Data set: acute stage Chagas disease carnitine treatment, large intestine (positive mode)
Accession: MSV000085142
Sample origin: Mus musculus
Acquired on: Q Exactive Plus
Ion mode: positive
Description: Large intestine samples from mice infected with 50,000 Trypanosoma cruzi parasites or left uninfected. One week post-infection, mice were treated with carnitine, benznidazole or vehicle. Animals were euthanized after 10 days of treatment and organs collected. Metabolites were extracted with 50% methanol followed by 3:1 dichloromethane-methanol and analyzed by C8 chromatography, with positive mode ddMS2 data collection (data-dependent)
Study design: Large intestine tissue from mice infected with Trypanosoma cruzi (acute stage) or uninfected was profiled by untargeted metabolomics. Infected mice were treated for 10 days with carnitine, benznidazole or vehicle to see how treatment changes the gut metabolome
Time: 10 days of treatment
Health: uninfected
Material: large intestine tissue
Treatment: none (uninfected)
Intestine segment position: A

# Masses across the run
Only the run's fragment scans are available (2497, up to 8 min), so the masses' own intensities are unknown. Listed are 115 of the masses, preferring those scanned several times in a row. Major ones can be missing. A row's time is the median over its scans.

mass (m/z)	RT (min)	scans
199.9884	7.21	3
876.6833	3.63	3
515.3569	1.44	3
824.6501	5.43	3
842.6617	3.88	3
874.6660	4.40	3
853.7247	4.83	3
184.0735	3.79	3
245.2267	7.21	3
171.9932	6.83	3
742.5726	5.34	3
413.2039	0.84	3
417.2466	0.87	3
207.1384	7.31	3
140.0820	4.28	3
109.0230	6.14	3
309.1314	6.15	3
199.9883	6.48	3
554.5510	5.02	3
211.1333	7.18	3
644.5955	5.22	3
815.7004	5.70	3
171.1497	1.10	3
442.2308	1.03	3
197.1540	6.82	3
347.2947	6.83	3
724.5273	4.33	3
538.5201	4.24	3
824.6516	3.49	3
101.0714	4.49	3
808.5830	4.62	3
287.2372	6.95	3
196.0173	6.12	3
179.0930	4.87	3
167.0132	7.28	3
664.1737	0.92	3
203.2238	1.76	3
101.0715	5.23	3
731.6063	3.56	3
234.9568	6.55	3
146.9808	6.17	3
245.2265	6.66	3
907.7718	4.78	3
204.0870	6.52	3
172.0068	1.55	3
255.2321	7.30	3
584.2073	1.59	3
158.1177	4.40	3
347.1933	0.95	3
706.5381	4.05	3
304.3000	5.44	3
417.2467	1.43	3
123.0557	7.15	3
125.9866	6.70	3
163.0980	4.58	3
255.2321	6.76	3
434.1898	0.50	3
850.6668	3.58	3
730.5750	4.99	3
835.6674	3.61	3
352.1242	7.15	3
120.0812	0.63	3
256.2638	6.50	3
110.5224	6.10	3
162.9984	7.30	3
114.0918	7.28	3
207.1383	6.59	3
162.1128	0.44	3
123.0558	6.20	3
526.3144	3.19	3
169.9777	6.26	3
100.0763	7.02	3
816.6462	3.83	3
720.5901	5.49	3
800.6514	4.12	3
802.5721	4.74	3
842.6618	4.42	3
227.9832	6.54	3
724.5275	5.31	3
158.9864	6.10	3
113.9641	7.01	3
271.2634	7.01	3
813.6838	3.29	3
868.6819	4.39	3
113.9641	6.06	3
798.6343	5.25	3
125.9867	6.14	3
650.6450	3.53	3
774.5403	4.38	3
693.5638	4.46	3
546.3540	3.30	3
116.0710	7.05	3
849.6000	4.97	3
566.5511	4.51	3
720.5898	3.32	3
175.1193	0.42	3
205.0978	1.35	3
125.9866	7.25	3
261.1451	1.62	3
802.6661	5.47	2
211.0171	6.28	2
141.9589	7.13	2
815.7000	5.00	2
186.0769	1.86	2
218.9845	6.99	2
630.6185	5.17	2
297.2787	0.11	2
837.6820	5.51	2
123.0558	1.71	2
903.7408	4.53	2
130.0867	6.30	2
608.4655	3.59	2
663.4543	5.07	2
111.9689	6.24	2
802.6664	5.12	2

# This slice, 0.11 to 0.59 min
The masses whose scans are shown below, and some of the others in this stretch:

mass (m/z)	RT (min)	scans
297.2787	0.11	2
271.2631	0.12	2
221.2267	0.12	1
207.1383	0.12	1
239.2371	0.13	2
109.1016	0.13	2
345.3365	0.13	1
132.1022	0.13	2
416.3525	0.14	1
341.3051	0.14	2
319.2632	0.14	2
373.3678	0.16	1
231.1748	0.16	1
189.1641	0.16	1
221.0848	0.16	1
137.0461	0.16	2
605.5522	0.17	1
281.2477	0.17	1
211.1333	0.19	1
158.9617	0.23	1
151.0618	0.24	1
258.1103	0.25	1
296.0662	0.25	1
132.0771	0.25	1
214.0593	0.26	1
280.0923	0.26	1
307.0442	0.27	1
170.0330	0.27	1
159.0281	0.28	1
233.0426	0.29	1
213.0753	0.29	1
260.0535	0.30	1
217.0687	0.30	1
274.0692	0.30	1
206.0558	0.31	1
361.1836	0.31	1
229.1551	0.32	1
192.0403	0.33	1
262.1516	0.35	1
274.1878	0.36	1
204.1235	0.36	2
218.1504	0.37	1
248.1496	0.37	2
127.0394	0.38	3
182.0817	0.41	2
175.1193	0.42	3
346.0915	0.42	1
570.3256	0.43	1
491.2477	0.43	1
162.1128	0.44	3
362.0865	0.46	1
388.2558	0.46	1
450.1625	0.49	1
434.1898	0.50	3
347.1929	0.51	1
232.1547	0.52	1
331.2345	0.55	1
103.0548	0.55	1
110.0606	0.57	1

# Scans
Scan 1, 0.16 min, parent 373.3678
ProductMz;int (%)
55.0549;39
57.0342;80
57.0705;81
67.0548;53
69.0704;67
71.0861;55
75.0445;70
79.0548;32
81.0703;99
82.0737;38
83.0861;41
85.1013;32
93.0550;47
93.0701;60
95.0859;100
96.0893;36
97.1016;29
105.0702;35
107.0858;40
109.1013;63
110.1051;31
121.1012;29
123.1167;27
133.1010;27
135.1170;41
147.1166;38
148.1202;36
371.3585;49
Tentatively the lipid MG O-20:0 (C23H48O3, [M+H]+).
Annotated peaks: 55.0549 = C4H7+; 57.0342 = C3H5O+; 57.0705 = C4H9+; 67.0548 = C5H7+; 69.0704 = C5H9+; 71.0861 = C5H11+; 75.0445 = C3H7O2+; 79.0548 = C6H7+; 81.0703 = C6H9+; 83.0861 = C6H11+; 85.1013 = C6H13+; 93.0550 = C3H9O3+; 93.0701 = C7H9+; 95.0859 = C7H11+; 97.1016 = C7H13+; 107.0858 = C8H11+; 109.1013 = C8H13+; 121.1012 = C9H13+; 123.1167 = C9H15+; 135.1170 = C10H15+

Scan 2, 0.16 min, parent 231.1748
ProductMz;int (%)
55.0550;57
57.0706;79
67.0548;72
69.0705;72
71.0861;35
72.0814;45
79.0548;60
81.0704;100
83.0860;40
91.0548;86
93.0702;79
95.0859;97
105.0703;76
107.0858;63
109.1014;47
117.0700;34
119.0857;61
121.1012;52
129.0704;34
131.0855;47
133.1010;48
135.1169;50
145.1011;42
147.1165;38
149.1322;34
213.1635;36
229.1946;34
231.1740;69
Neutral losses: H2O to 213.1635. By mass alone: 149.1322 C11H17+, 147.1165 C11H15+, 145.1011 C11H13+, 135.1169 C10H15+, 133.1010 C10H13+, 131.0855 C10H11+, 129.0704 C10H9+, 121.1012 C9H13+, 119.0857 C9H11+, 117.0700 C9H9+, 109.1014 C8H13+, 107.0858 C8H11+, 105.0703 C8H9+, 95.0859 C7H11+, 93.0702 C7H9+, 91.0548 C7H7+, 83.0860 C6H11+, 81.0704 C6H9+, 79.0548 C6H7+, 71.0861 C5H11+, 69.0705 C5H9+, 67.0548 C5H7+, 57.0706 C4H9+, 55.0550 C4H7+. No formula scored well. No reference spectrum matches.

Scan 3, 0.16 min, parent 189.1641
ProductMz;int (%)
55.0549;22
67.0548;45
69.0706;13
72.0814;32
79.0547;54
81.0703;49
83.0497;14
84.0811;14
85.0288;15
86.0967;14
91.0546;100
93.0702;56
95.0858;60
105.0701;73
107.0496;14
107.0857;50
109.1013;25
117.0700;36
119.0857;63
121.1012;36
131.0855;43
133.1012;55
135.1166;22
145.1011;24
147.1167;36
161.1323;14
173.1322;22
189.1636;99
The ion at 95.0858 would be the monomer if this is a proton-bound dimer. Neutral losses: C2H4 to 161.1323, C3H6 to 147.1167, C4H8 to 133.1012, C5H8 to 121.1012. By mass alone: 173.1322 C13H17+, 161.1323 C12H17+, 147.1167 C11H15+, 145.1011 C11H13+, 135.1166 C10H15+, 133.1012 C10H13+, 131.0855 C10H11+, 121.1012 C9H13+, 119.0857 C9H11+, 117.0700 C9H9+, 109.1013 C8H13+, 107.0857 C8H11+, 105.0701 C8H9+, 95.0858 C7H11+, 93.0702 C7H9+, 91.0546 C7H7+, 81.0703 C6H9+, 79.0547 C6H7+, 69.0706 C5H9+, 67.0548 C5H7+, 55.0549 C4H7+. No formula scored well. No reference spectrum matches.

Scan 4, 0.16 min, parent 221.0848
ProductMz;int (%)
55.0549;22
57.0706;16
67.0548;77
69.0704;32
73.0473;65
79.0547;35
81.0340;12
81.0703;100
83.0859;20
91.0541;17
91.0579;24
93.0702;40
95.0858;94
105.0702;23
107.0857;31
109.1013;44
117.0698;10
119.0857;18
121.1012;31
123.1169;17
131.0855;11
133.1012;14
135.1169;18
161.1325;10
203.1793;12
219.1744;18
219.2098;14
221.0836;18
By mass alone: 133.1012 C10H13+, 131.0855 C10H11+, 123.1169 C9H15+, 119.0857 C9H11+, 117.0698 C9H9+, 109.1013 C8H13+, 107.0857 C8H11+, 105.0702 C8H9+, 95.0858 C7H11+, 93.0702 C7H9+, 91.0541 C7H7+, 83.0859 C6H11+, 81.0703 C6H9+, 79.0547 C6H7+, 69.0704 C5H9+, 67.0548 C5H7+, 57.0706 C4H9+, 55.0549 C4H7+. Tentative formulas, best first: C9H17O4S+, score 0.49. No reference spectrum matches.

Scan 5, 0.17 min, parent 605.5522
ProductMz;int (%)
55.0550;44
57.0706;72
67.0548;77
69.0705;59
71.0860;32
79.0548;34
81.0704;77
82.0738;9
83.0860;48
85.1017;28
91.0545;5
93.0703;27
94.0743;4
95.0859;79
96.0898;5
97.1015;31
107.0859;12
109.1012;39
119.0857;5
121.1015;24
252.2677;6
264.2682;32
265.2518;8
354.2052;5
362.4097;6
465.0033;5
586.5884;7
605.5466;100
Tentative formulas, best first: C39H73O4+, score 0.61. Assuming C39H73O4+: fragments: 265.2518 C18H33O+, 121.1015 C9H13+, 119.0857 C9H11+, 109.1012 C8H13+, 107.0859 C8H11+, 97.1015 C7H13+, 95.0859 C7H11+, 93.0703 C7H9+, 91.0545 C7H7+, 85.1017 C6H13+, 83.0860 C6H11+, 81.0704 C6H9+, 79.0548 C6H7+, 71.0860 C5H11+, 69.0705 C5H9+, 67.0548 C5H7+, 57.0706 C4H9+, 55.0550 C4H7+. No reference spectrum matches.

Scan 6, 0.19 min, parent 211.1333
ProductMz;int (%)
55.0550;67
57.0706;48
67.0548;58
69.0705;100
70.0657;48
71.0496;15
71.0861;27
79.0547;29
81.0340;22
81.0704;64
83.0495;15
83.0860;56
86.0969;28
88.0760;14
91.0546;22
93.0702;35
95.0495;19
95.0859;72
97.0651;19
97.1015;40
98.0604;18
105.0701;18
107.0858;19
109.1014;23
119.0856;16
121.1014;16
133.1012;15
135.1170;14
By mass alone: 135.1170 C10H15+, 133.1012 C10H13+, 121.1014 C9H13+, 119.0856 C9H11+, 109.1014 C8H13+, 107.0858 C8H11+, 105.0701 C8H9+, 97.1015 C7H13+, 97.0651 C6H9O+, 95.0859 C7H11+, 95.0495 C6H7O+, 93.0702 C7H9+, 91.0546 C7H7+, 88.0760 C4H10NO+, 86.0969 C5H12N+, 83.0860 C6H11+, 83.0495 C5H7O+, 81.0704 C6H9+, 81.0340 C5H5O+, 79.0547 C6H7+, 71.0861 C5H11+, 71.0496 C4H7O+, 69.0705 C5H9+, 67.0548 C5H7+, 57.0706 C4H9+, 55.0550 C4H7+. No formula scored well. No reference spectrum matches.

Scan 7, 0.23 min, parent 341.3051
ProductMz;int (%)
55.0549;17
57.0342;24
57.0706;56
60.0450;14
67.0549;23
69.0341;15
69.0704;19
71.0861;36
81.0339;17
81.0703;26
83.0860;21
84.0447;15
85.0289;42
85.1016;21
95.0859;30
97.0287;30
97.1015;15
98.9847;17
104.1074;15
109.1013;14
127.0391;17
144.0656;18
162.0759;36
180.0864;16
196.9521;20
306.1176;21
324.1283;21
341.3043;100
By mass alone: 109.1013 C8H13+, 104.1074 C5H14NO+, 97.1015 C7H13+, 97.0287 C5H5O2+, 95.0859 C7H11+, 85.1016 C6H13+, 85.0289 C4H5O2+, 84.0447 C4H6NO+, 83.0860 C6H11+, 81.0703 C6H9+, 81.0339 C5H5O+, 71.0861 C5H11+, 69.0704 C5H9+, 69.0341 C4H5O+, 67.0549 C5H7+, 60.0450 C2H6NO+, 57.0706 C4H9+, 57.0342 C3H5O+, 55.0549 C4H7+. No formula scored well. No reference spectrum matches.

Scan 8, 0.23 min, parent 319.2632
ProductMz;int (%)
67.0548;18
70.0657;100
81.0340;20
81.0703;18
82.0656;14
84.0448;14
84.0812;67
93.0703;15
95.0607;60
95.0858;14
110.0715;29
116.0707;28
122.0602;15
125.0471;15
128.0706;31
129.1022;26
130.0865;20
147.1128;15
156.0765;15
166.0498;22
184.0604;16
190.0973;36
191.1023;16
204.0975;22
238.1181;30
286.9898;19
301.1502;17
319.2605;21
By mass alone: 116.0707 C5H10NO2+, 110.0715 C5H8N3+, 95.0858 C7H11+, 95.0607 C5H7N2+, 93.0703 C7H9+, 84.0812 C5H10N+, 84.0448 C4H6NO+, 82.0656 C5H8N+, 81.0703 C6H9+, 81.0340 C5H5O+, 70.0657 C4H8N+, 67.0548 C5H7+. No formula scored well. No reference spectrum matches.

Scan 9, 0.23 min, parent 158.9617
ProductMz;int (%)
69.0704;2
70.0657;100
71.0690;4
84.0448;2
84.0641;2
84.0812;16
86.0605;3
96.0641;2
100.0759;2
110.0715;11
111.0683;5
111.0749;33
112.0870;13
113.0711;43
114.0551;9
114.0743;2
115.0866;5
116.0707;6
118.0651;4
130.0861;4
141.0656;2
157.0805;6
No formula scored well. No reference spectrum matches.

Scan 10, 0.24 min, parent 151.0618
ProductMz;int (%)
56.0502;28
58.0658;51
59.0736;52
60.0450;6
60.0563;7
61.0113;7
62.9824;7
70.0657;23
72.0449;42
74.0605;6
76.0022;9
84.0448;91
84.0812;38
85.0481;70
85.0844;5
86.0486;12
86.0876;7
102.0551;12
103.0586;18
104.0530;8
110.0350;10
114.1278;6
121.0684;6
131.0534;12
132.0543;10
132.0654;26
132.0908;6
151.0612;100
Tentative composition C6H7N4O+. A better scan would help confirm this. Some main peaks are unassigned, so the spectrum may be mixed.

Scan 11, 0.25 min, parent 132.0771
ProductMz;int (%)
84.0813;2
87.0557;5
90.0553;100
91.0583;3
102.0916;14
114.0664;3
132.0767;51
Likely Creatine, CN(CC(=O)O)C(=N)N (C4H9N3O2, [M+H]+).
Possible structures for C4H9N3O2 [M+H]+ (probability): Creatine, CN(CC(=O)O)C(=N)N (0.84); none of these (0.16)
Annotated peaks: 87.0557 = C3H7N2O+; 90.0553 = C3H8NO2+; 132.0767 = C4H10N3O2+ precursor

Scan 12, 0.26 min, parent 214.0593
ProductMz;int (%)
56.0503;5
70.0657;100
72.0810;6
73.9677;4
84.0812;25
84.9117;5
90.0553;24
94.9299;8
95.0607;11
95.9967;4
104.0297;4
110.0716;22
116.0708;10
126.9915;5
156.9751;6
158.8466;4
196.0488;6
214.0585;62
Likely Citrulline, NC(=O)NCCCC(N)C(=O)O (C6H13N3O3, [M+K]+). Another ion of the same compound would help confirm this.
Annotated peaks: 56.0503 = C3H6N+; 70.0657 = C4H8N+; 72.0810 = C4H10N+; 84.0812 = C5H10N+; 90.0553 = C3H8NO2+; 95.0607 = C5H7N2+; 110.0716 = C5H8N3+; 116.0708 = C5H10NO2+ from *CCCC(N)C(=O)O; 126.9915 = C2H4KN2O2+; 196.0488 = C6H11KN3O2+; 214.0585 = C6H13KN3O3+ precursor

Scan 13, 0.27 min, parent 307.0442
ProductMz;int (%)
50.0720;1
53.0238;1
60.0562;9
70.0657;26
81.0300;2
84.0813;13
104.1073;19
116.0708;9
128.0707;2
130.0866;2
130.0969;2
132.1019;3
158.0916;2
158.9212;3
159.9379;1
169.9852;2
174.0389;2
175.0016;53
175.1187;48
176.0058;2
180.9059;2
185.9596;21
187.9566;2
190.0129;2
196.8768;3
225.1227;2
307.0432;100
Neutral losses: C5H8O4 to 175.0016. By mass alone: 116.0708 C5H10NO2+, 104.1073 C5H14NO+, 84.0813 C5H10N+, 70.0657 C4H8N+. No formula scored well. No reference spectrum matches.

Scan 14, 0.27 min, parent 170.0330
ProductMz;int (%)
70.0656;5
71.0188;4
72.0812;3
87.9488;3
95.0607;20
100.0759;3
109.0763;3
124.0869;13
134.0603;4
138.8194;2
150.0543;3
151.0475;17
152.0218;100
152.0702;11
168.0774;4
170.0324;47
Elutes with scan 11, and together they fit one molecule, C4H9N3O2, as [M+H]+ there and [M+K]+ here. Likely Creatine, CN(CC(=O)O)C(=N)N (C4H9N3O2, [M+K]+). Another ion of the same compound would help confirm this.
Annotated peaks: 70.0656 = C4H8N+; 152.0218 = C4H7KN3O+; 170.0324 = C4H9KN3O2+ precursor

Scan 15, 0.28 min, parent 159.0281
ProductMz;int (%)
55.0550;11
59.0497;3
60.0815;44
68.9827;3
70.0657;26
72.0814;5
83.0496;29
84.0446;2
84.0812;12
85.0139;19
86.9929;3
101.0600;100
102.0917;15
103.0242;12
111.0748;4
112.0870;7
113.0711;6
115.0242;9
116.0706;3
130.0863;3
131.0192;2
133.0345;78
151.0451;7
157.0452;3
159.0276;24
By mass alone: 83.0496 C5H7O+, 55.0550 C4H7+. No formula scored well. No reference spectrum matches.

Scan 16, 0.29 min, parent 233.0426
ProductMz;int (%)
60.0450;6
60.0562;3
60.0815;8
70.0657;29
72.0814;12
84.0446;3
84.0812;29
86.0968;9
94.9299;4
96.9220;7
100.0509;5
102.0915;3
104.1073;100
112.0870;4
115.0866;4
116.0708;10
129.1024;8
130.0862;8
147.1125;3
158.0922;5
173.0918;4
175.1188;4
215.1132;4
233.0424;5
By mass alone: 116.0708 C5H10NO2+, 84.0812 C5H10N+, 72.0814 C4H10N+, 70.0657 C4H8N+, 60.0450 C2H6NO+. No formula scored well. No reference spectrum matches.

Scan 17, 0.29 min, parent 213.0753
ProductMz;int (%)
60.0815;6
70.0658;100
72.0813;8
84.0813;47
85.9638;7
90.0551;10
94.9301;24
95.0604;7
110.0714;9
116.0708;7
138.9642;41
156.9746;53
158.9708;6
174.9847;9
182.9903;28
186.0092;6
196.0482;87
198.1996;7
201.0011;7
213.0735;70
Tentatively Arginine, NC(N)=NCCCC(N)C(=O)O (C6H14N4O2, [M+K]+). Another ion of the same compound would help confirm this.
Annotated peaks: 60.0815 = C3H10N+; 70.0658 = C4H8N+; 72.0813 = C4H10N+; 84.0813 = C5H10N+; 90.0551 = C3H8NO2+; 95.0604 = C5H7N2+; 110.0714 = C5H8N3+; 116.0708 = C5H10NO2+; 196.0482 = C6H11KN3O2+; 213.0735 = C6H14KN4O2+ precursor

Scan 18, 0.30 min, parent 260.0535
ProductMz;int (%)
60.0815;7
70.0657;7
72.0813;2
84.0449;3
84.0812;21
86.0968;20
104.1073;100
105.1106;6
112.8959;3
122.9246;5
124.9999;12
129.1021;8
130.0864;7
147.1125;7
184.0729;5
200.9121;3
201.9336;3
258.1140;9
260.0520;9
Tentative composition C6H15NO8P+. This spectrum alone may not be enough to confirm it.
Possible structures for C6H14NO8P [M+H]+ (probability): glycero-3-phosphoserine, NC(COP(=O)(O)OCC(O)CO)C(=O)O (0.39); none of these (0.61)
Annotated peaks: 60.0815 = C3H10N+; 70.0657 = C4H8N+; 84.0812 = C5H10N+; 86.0968 = C5H12N+; 104.1073 = C5H14NO+; 124.9999 = C2H6O4P+; 130.0864 = C6H12NO2+; 260.0520 = C6H15NO8P+ precursor

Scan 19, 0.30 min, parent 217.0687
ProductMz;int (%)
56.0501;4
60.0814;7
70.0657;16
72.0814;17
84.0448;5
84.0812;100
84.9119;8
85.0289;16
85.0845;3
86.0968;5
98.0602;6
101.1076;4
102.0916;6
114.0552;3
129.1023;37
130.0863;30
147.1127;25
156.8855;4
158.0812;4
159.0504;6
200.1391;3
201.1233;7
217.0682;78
By mass alone: 84.0448 C4H6NO+, 70.0657 C4H8N+. No formula scored well. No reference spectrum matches.

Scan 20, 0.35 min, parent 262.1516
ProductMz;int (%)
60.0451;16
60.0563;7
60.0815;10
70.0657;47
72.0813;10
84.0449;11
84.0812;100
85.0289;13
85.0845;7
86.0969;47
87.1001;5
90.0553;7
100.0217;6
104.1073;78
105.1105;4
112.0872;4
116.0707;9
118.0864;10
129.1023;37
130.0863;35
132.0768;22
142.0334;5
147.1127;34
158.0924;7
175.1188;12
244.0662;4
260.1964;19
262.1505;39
Tentative formulas, best first: C9H20N5O4+, score 0.81. The first would be C9H19N5O4 as [M+H]+. Assuming C9H20N5O4+: assigned product ions: 175.1188 C6H15N4O2+, 158.0924 C6H12N3O2+, 147.1127 C6H15N2O2+, 132.0768 C4H10N3O2+, 130.0863 C6H12NO2+, 129.1023 C6H13N2O+, 118.0864 C5H12NO2+, 116.0707 C5H10NO2+, 112.0872 C5H10N3+, 104.1073 C5H14NO+, 90.0553 C3H8NO2+, 86.0969 C5H12N+, 85.0289 C4H5O2+, 84.0812 C5H10N+, 84.0449 C4H6NO+, 72.0813 C4H10N+, 70.0657 C4H8N+, 60.0815 C3H10N+, 60.0451 C2H6NO+. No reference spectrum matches.

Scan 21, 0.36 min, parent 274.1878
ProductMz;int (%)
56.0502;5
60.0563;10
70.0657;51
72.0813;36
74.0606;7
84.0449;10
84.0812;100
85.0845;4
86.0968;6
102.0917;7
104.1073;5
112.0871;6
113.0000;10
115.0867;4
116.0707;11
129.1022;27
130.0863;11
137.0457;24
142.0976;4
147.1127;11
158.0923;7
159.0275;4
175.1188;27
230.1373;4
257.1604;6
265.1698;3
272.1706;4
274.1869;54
C11H24N5O3+; most likely C11H23N5O3 as [M+H]+. No structure assigned.
Annotated peaks: 56.0502 = C3H6N+; 70.0657 = C4H8N+; 72.0813 = C4H10N+; 74.0606 = C3H8NO+; 84.0449 = C4H6NO+; 84.0812 = C5H10N+; 86.0968 = C5H12N+; 102.0917 = C5H12NO+; 104.1073 = C5H14NO+; 112.0871 = C5H10N3+; 116.0707 = C5H10NO2+; 129.1022 = C6H13N2O+; 130.0863 = C6H12NO2+; 137.0457 = C5H5N4O+; 147.1127 = C6H15N2O2+; 158.0923 = C6H12N3O2+; 175.1188 = C6H15N4O2+; 257.1604 = C11H21N4O3+; 274.1869 = C11H24N5O3+ precursor

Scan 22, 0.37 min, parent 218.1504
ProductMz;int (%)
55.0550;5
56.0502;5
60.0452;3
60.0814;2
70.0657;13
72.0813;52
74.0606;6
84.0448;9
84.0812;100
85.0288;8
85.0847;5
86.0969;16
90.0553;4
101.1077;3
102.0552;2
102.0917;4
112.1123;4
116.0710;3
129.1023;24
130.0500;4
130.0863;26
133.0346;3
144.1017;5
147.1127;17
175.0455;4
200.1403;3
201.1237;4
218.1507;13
Level 3: related to the [M+H]+ ion of Lysyl-Isoleucine, CCC(C)C(NC(=O)C(N)CCCCN)C(=O)O, with -C3H6 (-42.0470 Da). Likely C9H19N3O3, observed as [M+H]+. Treat the relationship as a lead only.
Annotated peaks: 56.0502 = C3H6N+; 70.0657 = C4H8N+; 72.0813 = C4H10N+; 74.0606 = C3H8NO+; 84.0448 = C4H6NO+; 84.0812 = C5H10N+; 85.0288 = C4H5O2+; 86.0969 = C5H12N+; 90.0553 = C3H8NO2+; 101.1077 = C5H13N2+; 102.0552 = C4H8NO2+; 116.0710 = C5H10NO2+; 129.1023 = C6H13N2O+; 130.0500 = C5H8NO3+; 130.0863 = C6H12NO2+; 144.1017 = C7H14NO2+; 147.1127 = C6H15N2O2+; 200.1403 = C9H18N3O2+; 201.1237 = C9H17N2O3+; 218.1507 = C9H20N3O3+ precursor

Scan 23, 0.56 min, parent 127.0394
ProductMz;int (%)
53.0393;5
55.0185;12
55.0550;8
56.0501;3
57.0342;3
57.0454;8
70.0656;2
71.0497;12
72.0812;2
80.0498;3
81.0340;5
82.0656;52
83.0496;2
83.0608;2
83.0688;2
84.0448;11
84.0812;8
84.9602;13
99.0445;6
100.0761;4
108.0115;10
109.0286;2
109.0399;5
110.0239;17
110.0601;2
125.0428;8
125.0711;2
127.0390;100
Neutral losses: CO to 99.0445, CH2O2 to 81.0340. By mass alone: 99.0445 C5H7O2+, 81.0340 C5H5O+, 71.0497 C4H7O+, 57.0454 C2H5N2+, 57.0342 C3H5O+, 55.0550 C4H7+, 55.0185 C3H3O+, 53.0393 C4H5+. No formula scored well. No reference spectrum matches.

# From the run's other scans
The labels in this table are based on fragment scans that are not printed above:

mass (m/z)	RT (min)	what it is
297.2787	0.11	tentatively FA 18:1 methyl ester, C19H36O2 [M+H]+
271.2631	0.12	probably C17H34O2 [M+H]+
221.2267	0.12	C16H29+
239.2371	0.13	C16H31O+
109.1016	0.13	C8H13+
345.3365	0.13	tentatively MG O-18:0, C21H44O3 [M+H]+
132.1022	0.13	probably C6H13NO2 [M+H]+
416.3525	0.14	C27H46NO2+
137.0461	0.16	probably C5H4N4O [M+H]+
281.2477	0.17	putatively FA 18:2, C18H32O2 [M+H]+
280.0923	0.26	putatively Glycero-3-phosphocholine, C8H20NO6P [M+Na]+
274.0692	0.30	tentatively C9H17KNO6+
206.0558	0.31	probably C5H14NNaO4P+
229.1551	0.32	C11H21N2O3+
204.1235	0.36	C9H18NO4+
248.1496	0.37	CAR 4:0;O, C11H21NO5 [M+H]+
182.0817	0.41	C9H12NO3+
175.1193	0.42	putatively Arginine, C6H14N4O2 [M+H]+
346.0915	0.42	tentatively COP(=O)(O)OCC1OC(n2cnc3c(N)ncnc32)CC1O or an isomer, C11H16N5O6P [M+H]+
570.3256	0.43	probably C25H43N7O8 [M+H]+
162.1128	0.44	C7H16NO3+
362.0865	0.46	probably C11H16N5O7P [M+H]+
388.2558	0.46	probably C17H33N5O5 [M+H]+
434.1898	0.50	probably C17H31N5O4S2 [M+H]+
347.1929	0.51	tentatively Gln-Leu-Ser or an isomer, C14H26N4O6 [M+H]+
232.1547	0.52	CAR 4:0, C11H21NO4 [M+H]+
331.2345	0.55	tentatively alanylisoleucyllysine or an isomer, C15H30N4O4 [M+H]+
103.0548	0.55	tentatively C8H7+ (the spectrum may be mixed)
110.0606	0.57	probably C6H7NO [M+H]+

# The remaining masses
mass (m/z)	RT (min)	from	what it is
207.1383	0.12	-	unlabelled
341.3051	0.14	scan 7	unlabelled
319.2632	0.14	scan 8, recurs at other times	unlabelled (perhaps background, or a peak's tail)
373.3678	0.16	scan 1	tentatively MG O-20:0, C23H48O3 [M+H]+
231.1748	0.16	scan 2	unlabelled
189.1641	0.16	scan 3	unlabelled
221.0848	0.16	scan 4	unlabelled
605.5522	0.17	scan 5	unlabelled
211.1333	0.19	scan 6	unlabelled
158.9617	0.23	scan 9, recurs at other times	unlabelled (perhaps background, or a peak's tail)
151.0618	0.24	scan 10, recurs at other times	tentatively C6H7N4O+ (the spectrum may be mixed) (perhaps background, or a peak's tail)
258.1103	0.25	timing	probably [M+H]+ of the molecule that gives 280.0923 (putatively Glycero-3-phosphocholine)
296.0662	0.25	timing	probably [M+K]+ of the molecule that gives 280.0923 (putatively Glycero-3-phosphocholine)
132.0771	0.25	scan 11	likely Creatine, C4H9N3O2 [M+H]+
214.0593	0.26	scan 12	likely Citrulline, C6H13N3O3 [M+K]+
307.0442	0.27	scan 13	unlabelled
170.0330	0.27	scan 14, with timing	probably [M+K]+ of the molecule that gives 132.0771 (likely Creatine)
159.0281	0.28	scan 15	unlabelled
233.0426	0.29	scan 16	unlabelled
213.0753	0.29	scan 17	tentatively Arginine, C6H14N4O2 [M+K]+
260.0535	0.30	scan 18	tentatively C6H15NO8P+
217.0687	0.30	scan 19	unlabelled
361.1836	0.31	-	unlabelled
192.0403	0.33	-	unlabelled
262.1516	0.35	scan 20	unlabelled
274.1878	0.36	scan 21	probably C11H23N5O3 [M+H]+
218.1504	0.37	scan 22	probably C9H19N3O3 [M+H]+
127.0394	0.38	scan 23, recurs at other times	unlabelled (perhaps background, or a peak's tail)
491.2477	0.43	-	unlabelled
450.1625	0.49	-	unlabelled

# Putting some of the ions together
- At 0.25 min, 2 masses probably come from one molecule, likely Creatine (C4H9N3O2): 132.0771 [M+H]+ and 170.0330 [M+K]+.
- At 0.26 min, 3 masses probably come from one molecule, putatively Glycero-3-phosphocholine (C8H20NO6P): 280.0923 [M+Na]+, 258.1103 [M+H]+ and 296.0662 [M+K]+.